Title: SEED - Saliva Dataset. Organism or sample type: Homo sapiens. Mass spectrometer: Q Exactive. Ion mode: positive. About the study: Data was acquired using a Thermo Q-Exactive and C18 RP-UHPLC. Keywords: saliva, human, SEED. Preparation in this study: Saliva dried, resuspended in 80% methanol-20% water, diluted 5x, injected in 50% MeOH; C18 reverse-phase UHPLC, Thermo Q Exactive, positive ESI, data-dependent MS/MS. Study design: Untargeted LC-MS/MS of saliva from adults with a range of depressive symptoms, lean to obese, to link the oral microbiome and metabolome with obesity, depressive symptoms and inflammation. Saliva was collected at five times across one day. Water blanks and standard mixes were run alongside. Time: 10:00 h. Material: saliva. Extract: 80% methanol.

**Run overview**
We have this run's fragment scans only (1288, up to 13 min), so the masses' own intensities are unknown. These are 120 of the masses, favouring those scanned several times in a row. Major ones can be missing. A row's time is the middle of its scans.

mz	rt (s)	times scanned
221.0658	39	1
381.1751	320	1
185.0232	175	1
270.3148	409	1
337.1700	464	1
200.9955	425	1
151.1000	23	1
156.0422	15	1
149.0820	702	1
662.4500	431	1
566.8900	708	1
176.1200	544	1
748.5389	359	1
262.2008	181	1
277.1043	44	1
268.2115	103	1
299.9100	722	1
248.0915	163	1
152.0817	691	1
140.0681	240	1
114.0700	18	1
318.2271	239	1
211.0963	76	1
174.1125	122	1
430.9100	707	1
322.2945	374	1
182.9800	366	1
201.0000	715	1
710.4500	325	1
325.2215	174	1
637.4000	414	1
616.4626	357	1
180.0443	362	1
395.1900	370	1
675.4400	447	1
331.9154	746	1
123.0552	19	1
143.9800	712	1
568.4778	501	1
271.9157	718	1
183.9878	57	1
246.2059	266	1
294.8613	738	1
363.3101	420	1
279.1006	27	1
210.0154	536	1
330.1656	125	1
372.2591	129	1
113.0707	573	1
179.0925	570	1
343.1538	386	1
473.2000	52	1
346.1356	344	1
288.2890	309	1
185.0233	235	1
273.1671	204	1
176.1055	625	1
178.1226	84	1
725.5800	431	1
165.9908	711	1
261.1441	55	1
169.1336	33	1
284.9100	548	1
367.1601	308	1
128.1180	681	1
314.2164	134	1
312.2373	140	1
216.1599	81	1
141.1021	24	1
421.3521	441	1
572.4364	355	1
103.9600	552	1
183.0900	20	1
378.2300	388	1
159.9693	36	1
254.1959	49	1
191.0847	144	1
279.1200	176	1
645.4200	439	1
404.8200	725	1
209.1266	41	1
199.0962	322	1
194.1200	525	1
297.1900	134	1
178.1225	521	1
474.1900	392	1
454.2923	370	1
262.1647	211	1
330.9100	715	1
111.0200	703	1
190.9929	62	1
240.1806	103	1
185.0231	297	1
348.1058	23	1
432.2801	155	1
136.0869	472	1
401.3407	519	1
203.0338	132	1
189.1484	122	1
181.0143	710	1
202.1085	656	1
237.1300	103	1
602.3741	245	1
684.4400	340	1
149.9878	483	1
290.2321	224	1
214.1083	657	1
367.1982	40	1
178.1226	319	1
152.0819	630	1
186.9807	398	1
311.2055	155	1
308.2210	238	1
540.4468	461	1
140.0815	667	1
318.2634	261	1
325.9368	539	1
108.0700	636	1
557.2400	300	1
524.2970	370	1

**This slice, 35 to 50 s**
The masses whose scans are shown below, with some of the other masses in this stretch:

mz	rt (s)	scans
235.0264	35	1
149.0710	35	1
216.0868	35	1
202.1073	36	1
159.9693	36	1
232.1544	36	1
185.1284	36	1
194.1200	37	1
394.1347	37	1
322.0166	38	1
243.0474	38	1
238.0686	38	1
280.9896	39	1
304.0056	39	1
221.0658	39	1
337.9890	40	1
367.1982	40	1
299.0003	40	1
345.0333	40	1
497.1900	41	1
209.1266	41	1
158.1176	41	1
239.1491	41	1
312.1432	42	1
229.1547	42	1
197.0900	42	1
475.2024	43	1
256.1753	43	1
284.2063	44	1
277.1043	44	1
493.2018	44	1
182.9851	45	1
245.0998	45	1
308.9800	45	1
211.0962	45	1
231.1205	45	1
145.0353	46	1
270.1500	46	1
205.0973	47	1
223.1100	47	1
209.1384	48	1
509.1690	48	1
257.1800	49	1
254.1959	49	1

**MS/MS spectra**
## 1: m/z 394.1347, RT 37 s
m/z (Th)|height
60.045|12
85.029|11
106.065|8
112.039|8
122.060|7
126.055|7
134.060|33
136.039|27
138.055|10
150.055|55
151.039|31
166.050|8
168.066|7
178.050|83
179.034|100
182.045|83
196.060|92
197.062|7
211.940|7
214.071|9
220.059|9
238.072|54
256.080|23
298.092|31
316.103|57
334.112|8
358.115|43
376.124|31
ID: C15H24NO11+; most likely C15H23NO11 as [M+H]+. No structure assigned. (p = 0.98).
Peaks:
m/z 60.045 C2H6NO+
m/z 85.029 C4H5O2+
m/z 106.065 C7H8N+
m/z 112.039 C5H6NO2+
m/z 122.060 C7H8NO+
m/z 126.055 C6H8NO2+
m/z 134.060 C8H8NO+
m/z 136.039 C7H6NO2+
m/z 138.055 C7H8NO2+
m/z 150.055 C8H8NO2+
m/z 151.039 C8H7O3+
m/z 166.050 C8H8NO3+
m/z 168.066 C8H10NO3+
m/z 178.050 C9H8NO3+
m/z 179.034 C9H7O4+
m/z 182.045 C8H8NO4+
m/z 196.060 C9H10NO4+
m/z 214.071 C9H12NO5+
m/z 256.080 C11H14NO6+
m/z 298.092 C13H16NO7+
m/z 316.103 C13H18NO8+ (C2H6O3 lost)
m/z 334.112 C13H20NO9+ (C2H4O2 lost)
m/z 358.115 C15H20NO9+ (2 H2O lost)
m/z 376.124 C15H22NO10+ (H2O lost)
Chance of each structure for C15H23NO11 [M+H]+:
CC(=O)NC1C(O)CC(O)(C(=O)O)OC1C(OC(C)=O)C(O)COC(C)=O (0.24)
CC(=O)NC1C(O)CC(O)(C(=O)O)OC1C(O)C(COC(C)=O)OC(C)=O (0.07)
CC(=O)NC(C(O)CC(=O)C(=O)O)C(O)C(OC(C)=O)C(O)COC(C)=O (0.04)
something else (0.65)

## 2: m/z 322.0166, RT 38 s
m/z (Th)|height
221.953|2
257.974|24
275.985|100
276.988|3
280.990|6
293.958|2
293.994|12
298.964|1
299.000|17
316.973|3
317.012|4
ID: Likely inorganic or metal-containing ion. (p = 0.80)

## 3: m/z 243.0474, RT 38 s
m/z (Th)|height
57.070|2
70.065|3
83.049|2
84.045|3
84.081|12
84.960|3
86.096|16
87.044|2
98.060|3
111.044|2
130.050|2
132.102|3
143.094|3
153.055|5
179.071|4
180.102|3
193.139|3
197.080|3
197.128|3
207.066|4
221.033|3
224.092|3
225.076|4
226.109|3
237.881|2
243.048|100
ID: Fragments with one fitting formula: 87.044 C4H7O2+, 84.045 C4H6NO+, 83.049 C5H7O+, 57.070 C4H9+. Possible markers: 84.045 (glutamate or glutamine fragment).

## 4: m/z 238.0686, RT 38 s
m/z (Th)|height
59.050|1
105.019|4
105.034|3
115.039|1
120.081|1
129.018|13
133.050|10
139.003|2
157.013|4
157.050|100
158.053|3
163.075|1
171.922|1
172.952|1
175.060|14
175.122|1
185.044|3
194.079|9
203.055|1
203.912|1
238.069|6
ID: Ion formula probably C9H13NNaO5+. This ion alone may not settle the call. (p = 0.90).
Peaks:
m/z 129.018 C5H5O4+
m/z 133.050 C5H9O4+
m/z 157.013 C6H5O5+ (C3H8NNa lost)
m/z 157.050 C7H9O4+ (C2H4NNaO lost)
m/z 175.060 C7H11O5+ (C2H2NNa lost)
m/z 194.079 C8H13NNaO3+ (CO2 lost)
m/z 238.069 C9H13NNaO5+ (precursor)

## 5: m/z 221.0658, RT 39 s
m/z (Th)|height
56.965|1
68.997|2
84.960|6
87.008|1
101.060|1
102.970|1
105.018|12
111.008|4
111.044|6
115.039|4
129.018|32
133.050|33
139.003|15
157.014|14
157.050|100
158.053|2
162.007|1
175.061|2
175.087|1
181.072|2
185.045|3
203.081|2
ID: C8H13O7+; most likely C8H12O7 as [M+H]+. No structure assigned. (p = 0.99). Likely class: Carboxylic acids and derivatives.
Peaks:
m/z 105.018 C3H5O4+
m/z 111.008 C5H3O3+
m/z 111.044 C6H7O2+
m/z 115.039 C5H7O3+
m/z 129.018 C5H5O4+ (C3H8O3 lost)
m/z 133.050 C5H9O4+ (C3H4O3 lost)
m/z 157.014 C6H5O5+
m/z 157.050 C7H9O4+ (CH2O2 + H2O lost)
Chance of each structure for C8H12O7 [M+H]+:
2-(2-ethoxy-2-oxoethyl)-2-hydroxybutanedioic acid, CCOC(=O)CC(O)(CC(=O)O)C(=O)O (0.07)
2-ethoxypropane-1,2,3-tricarboxylic acid, CCOC(CC(=O)O)(CC(=O)O)C(=O)O (0.03)
3-ethoxycarbonyl-3-hydroxypentanedioic acid, CCOC(=O)C(O)(CC(=O)O)CC(=O)O (0.03)
something else (0.87)

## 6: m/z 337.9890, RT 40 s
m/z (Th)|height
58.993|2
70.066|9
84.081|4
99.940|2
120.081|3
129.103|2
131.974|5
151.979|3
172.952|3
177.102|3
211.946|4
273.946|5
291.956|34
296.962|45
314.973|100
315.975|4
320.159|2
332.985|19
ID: Likely inorganic or metal-containing ion. (p = 0.65)

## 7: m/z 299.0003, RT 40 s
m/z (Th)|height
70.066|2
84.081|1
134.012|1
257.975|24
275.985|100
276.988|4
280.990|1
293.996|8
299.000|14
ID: Likely inorganic or metal-containing ion. (p = 0.80)

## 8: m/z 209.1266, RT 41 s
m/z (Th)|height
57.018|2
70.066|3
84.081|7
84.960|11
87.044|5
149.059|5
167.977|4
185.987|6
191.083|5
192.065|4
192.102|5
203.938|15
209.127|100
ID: Ion formula probably C9H18N2NaO2+. This ion alone may not settle the call.

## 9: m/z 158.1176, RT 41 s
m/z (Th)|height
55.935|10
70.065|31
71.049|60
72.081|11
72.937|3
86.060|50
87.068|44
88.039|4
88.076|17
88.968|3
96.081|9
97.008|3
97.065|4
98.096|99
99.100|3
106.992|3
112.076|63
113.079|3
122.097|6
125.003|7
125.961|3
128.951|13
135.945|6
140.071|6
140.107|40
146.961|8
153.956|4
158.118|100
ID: Ion formula C8H16NO2+; adduct and structure open. (p = 0.98).
Peaks:
m/z 70.065 C4H8N+ (C4H8O2 lost)
m/z 71.049 C4H7O+ (C4H9NO lost)
m/z 72.081 C4H10N+ (C4H6O2 lost)
m/z 86.060 C4H8NO+ (C4H8O lost)
m/z 88.039 C3H6NO2+ (C5H10 lost)
m/z 88.076 C4H10NO+ (C4H6O lost)
m/z 96.081 C6H10N+ (C2H6O2 lost)
m/z 98.096 C6H12N+ (C2H4O2 lost)
m/z 112.076 C6H10NO+ (C2H6O lost)
m/z 122.097 C8H12N+ (2 H2O lost)
m/z 140.107 C8H14NO+ (H2O lost)
m/z 158.118 C8H16NO2+ (precursor)

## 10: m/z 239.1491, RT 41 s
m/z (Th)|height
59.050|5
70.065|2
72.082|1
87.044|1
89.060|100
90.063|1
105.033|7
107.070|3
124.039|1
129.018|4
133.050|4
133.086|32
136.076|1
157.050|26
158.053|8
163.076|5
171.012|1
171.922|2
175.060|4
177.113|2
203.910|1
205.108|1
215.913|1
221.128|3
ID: Ion formula C10H23O6+; adduct and structure open. Possibly formed in the source. (p = 0.97).
Peaks:
m/z 59.050 C3H7O+
m/z 89.060 C4H9O2+
m/z 105.033 C7H5O+
m/z 133.086 C6H13O3+

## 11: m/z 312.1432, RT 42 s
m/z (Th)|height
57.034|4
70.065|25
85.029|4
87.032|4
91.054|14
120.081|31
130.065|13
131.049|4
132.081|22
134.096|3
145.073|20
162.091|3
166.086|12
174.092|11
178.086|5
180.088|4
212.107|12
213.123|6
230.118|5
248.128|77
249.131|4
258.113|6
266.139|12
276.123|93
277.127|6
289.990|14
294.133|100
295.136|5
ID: C15H22NO6+; most likely C15H21NO6 as [M+H]+. No structure assigned. (p = 0.98).
Peaks:
m/z 70.065 C4H8N+
m/z 91.054 C7H7+
m/z 120.081 C8H10N+
m/z 130.065 C9H8N+
m/z 132.081 C9H10N+
m/z 166.086 C9H12NO2+
m/z 174.092 C11H12NO+
m/z 178.086 C10H12NO2+
m/z 212.107 C14H14NO+
m/z 230.118 C14H16NO2+
m/z 248.128 C14H18NO3+ (CH2O2 + H2O lost)
m/z 258.113 C15H16NO3+ (3 H2O lost)
m/z 266.139 C14H20NO4+ (CH2O2 lost)
m/z 276.123 C15H18NO4+ (2 H2O lost)
m/z 294.133 C15H20NO5+ (H2O lost)
Chance of each structure for C15H21NO6 [M+H]+:
CC1OC(O)(CNC(Cc2ccccc2)C(=O)O)C(O)C1O (in silico) (0.13)
something else (0.87)

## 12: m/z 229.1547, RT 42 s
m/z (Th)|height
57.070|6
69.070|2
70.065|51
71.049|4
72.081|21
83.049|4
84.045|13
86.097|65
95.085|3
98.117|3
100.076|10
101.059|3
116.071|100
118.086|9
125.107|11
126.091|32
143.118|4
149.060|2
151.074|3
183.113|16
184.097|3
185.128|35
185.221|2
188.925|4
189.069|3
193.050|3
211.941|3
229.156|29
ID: C11H21N2O3+; most likely C11H20N2O3 as [M+H]+. No structure assigned. (p = 0.90). Likely class: Carboxylic acids and derivatives.
Peaks:
m/z 57.070 C4H9+
m/z 70.065 C4H8N+
m/z 72.081 C4H10N+
m/z 84.045 C4H6NO+
m/z 86.097 C5H12N+
m/z 100.076 C5H10NO+
m/z 116.071 C5H10NO2+
m/z 118.086 C5H12NO2+
m/z 125.107 C7H13N2+
m/z 126.091 C7H12NO+
m/z 143.118 C7H15N2O+ (C4H6O2 lost)
m/z 183.113 C9H15N2O2+ (C2H6O lost)
m/z 185.128 C9H17N2O2+ (C2H4O lost)
m/z 229.156 C11H21N2O3+ (precursor)

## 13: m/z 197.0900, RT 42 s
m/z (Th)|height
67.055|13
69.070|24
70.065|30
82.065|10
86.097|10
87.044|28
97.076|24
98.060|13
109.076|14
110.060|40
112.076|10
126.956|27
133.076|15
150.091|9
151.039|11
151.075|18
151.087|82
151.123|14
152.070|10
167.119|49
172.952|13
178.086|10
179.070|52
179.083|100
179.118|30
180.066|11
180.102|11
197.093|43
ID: Ion formula probably C7H14N2NaO3+. The call may need more than this one scan.

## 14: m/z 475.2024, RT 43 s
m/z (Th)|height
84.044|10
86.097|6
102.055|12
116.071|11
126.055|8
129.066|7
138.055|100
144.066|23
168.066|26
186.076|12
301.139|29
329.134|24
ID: Ion formula C19H31N4O10+; adduct and structure open. (p = 0.99). Likely class: Carboxylic acids and derivatives.
Peaks:
m/z 84.044 C4H6NO+
m/z 86.097 C5H12N+
m/z 102.055 C4H8NO2+
m/z 116.071 C5H10NO2+
m/z 126.055 C6H8NO2+
m/z 129.066 C5H9N2O2+
m/z 138.055 C7H8NO2+
m/z 144.066 C6H10NO3+
m/z 168.066 C8H10NO3+
m/z 186.076 C8H12NO4+
m/z 301.139 C13H21N2O6+
m/z 329.134 C14H21N2O7+
Chance of each structure:
(NAM)-Aq, CC(=O)NC1C(O)OC(CO)C(O)C1OC(C)C(=O)NC(C)C(=O)NC(CCC(=O)O)C(N)=O as [M+H-H2O]+ (0.23)
CC(=O)NC1C2OCC(O2)C(O)C1OC(C)C(=O)NC(C)C(=O)NC(CCC(=O)O)C(N)=O as [M+H]+ (in silico) (0.08)
CC(=O)NC(C=O)C(OC(C)C(=O)NC(C)C(=O)NC(CCC(=O)O)C(N)=O)C(O)C(O)CO as [M+H-H2O]+ (0.03)
something else (0.66)

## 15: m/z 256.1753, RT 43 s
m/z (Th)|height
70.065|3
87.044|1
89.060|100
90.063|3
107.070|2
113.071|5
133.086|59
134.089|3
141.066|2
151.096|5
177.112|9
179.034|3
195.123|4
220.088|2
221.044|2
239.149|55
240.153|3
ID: Likely pentaethylene glycol, OCCOCCOCCOCCOCCO or a close isomer (C10H22O6, [M+NH4]+). (p = 0.75). Likely class: Organooxygen compounds.
Peaks:
m/z 89.060 C4H9O2+
m/z 133.086 C6H13O3+
m/z 151.096 C6H15O4+
m/z 177.112 C8H17O4+
m/z 239.149 C10H23O6+ (NH3 lost)
Chance of each structure for C10H22O6 [M+NH4]+:
pentaethylene glycol, OCCOCCOCCOCCOCCO (0.45)
something else (0.55)

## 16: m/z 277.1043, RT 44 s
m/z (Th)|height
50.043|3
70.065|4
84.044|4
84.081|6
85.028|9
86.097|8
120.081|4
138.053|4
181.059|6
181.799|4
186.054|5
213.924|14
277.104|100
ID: Elutes with scan 15, and the two masses fit one molecule, C10H22O6, as [M+NH4]+ there and [M+K]+ here. Without that clue: Fragments with one fitting formula: 120.081 C8H10N+, 86.097 C5H12N+, 85.028 C4H5O2+, 84.081 C5H10N+, 84.044 C4H6NO+, 70.065 C4H8N+. Possible markers: 120.081 (phenylalanine immonium), 86.097 (leucine or isoleucine immonium), 84.081 (lysine or pipecolate immonium).

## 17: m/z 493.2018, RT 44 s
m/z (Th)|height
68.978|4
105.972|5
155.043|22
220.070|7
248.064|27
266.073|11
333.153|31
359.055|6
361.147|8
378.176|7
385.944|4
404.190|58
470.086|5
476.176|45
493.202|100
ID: C19H30N6NaO8+; most likely C19H30N6O8 as [M+Na]+. No structure assigned. (p = 0.92). Likely class: Polypeptides. This ion alone may not settle the call.
Peaks:
m/z 155.043 C4H8N2NaO3+
m/z 220.070 C8H11N3NaO3+
m/z 404.190 C17H27N5NaO5+ (C2H3NO3 lost)
m/z 476.176 C19H27N5NaO8+ (NH3 lost)
m/z 493.202 C19H30N6NaO8+ (precursor)

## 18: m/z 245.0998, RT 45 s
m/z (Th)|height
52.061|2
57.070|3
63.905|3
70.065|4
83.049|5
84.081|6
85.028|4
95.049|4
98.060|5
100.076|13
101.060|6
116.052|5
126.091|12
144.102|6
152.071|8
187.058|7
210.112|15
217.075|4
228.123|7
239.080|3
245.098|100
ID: Fragments with one fitting formula: 152.071 C8H10NO2+, 101.060 C5H9O2+, 100.076 C5H10NO+, 85.028 C4H5O2+, 84.081 C5H10N+, 83.049 C5H7O+, 70.065 C4H8N+, 57.070 C4H9+. Possible markers: 84.081 (lysine or pipecolate immonium), 70.065 (proline immonium).

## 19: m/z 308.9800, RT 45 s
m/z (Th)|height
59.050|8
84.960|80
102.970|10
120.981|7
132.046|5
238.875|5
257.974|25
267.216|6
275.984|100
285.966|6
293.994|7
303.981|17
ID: Likely inorganic or metal-containing ion. (p = 0.65)

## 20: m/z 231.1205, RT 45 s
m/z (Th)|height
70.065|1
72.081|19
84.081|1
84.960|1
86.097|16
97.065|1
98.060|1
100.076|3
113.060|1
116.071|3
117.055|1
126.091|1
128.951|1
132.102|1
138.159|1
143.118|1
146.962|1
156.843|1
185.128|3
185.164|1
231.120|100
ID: Fragments with one fitting formula: 86.097 C5H12N+, 72.081 C4H10N+, 70.065 C4H8N+. Possible markers: 86.097 (leucine or isoleucine immonium).

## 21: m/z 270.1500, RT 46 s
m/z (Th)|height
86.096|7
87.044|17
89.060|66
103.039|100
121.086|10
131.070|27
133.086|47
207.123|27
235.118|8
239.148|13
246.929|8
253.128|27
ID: Ion formula probably C17H20NO2+. The call may need more than this one scan. Some main peaks are unassigned, so the spectrum may be mixed.

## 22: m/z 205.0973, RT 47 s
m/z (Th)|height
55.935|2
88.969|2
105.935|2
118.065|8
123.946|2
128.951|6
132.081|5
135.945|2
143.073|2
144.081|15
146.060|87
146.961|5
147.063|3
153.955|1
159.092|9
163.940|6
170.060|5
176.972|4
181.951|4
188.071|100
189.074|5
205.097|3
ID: C11H12N2O2, seen as [M+H]+. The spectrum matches Tryptophan, NC(Cc1c[nH]c2ccccc12)C(=O)O (MSI level 2). The isomer O=C(O)CNCc1c[nH]c2ccccc12 fits about as well. Class: Organoheterocyclic compounds > Indoles and derivatives.
Peaks:
m/z 118.065 C8H8N+ (C3H5NO2 lost)
m/z 132.081 C9H10N+ (C2H3NO2 lost)
m/z 144.081 C10H10N+ (CH3NO2 lost)
m/z 146.060 C9H8NO+ (C2H5NO lost)
m/z 159.092 C10H11N2+ (CH2O2 lost)
m/z 170.060 C11H8NO+ (H2O + NH3 lost)
m/z 188.071 C11H10NO2+ (NH3 lost)
m/z 205.097 C11H13N2O2+ (precursor)

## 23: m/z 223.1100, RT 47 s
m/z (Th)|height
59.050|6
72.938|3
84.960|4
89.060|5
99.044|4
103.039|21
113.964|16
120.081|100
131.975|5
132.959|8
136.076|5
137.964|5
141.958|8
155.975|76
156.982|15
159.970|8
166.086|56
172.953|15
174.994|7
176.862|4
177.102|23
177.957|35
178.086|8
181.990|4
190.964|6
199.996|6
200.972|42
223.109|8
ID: Fragments with one fitting formula: 103.039 C4H7O3+, 89.060 C4H9O2+, 59.050 C3H7O+.

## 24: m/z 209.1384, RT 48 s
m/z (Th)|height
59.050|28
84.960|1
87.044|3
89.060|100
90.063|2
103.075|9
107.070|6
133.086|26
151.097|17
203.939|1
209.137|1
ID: Ion formula C9H21O5+; adduct and structure open. (p = 1.00).
Peaks:
m/z 59.050 C3H7O+
m/z 89.060 C4H9O2+
m/z 103.075 C5H11O2+
m/z 107.070 C4H11O3+
m/z 133.086 C6H13O3+ (C3H8O2 lost)
m/z 151.097 C6H15O4+ (C3H6O lost)
m/z 209.137 C9H21O5+ (precursor)

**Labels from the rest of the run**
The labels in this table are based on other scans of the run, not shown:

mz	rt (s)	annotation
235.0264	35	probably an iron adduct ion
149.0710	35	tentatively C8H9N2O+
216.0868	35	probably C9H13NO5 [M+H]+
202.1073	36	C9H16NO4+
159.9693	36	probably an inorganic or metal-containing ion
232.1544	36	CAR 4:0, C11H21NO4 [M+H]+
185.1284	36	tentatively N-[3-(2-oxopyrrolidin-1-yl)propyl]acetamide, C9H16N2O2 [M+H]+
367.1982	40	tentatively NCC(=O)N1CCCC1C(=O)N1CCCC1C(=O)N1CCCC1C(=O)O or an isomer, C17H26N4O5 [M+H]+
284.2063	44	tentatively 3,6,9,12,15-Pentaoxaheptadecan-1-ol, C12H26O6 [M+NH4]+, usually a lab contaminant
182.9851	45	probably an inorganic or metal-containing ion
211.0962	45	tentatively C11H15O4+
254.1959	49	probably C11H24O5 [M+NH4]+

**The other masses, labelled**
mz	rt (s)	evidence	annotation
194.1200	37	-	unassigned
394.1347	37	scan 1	probably C15H23NO11 [M+H]+
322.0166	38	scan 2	probably an inorganic or metal-containing ion
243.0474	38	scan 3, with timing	probably [M+Na]+ of the molecule that gives 221.0658 (C8H12O7)
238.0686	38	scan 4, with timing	probably [M+Na]+ of the molecule that gives 216.0868 (C9H13NO5)
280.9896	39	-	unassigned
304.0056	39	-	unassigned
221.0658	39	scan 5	probably C8H12O7 [M+H]+
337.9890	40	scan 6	probably an inorganic or metal-containing ion
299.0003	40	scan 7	probably an inorganic or metal-containing ion
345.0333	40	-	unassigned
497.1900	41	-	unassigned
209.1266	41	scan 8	tentatively C9H18N2NaO2+
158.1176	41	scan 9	C8H16NO2+
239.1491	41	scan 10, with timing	probably [M+H]+ of the molecule that gives 256.1753 (likely pentaethylene glycol or an isomer), usually a lab contaminant
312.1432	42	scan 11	probably C15H21NO6 [M+H]+
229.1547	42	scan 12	probably C11H20N2O3 [M+H]+
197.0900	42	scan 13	tentatively C7H14N2NaO3+
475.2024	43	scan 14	C19H31N4O10+
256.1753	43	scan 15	likely pentaethylene glycol or an isomer, C10H22O6 [M+NH4]+, usually a lab contaminant
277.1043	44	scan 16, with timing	probably [M+K]+ of the molecule that gives 256.1753 (likely pentaethylene glycol or an isomer), usually a lab contaminant
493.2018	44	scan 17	probably C19H30N6O8 [M+Na]+
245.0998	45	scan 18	unassigned
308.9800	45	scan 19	probably an inorganic or metal-containing ion
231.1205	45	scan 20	unassigned
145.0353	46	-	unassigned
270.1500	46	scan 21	tentatively C17H20NO2+ (the spectrum may be mixed)
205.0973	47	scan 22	putatively Tryptophan or an isomer, C11H12N2O2 [M+H]+
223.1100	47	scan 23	unassigned
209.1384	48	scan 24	C9H21O5+
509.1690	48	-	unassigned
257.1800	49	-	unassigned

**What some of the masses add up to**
- At 35 s, 2 masses probably come from one molecule, C9H13NO5: 216.0868 [M+H]+ and 238.0686 [M+Na]+.
- At 39 s, 2 masses probably come from one molecule, C8H12O7: 221.0658 [M+H]+ and 243.0474 [M+Na]+.
- At 43 s, 3 masses probably come from one molecule, likely pentaethylene glycol or an isomer (C10H22O6), usually a lab contaminant: 256.1753 [M+NH4]+, 239.1491 [M+H]+ and 277.1043 [M+K]+.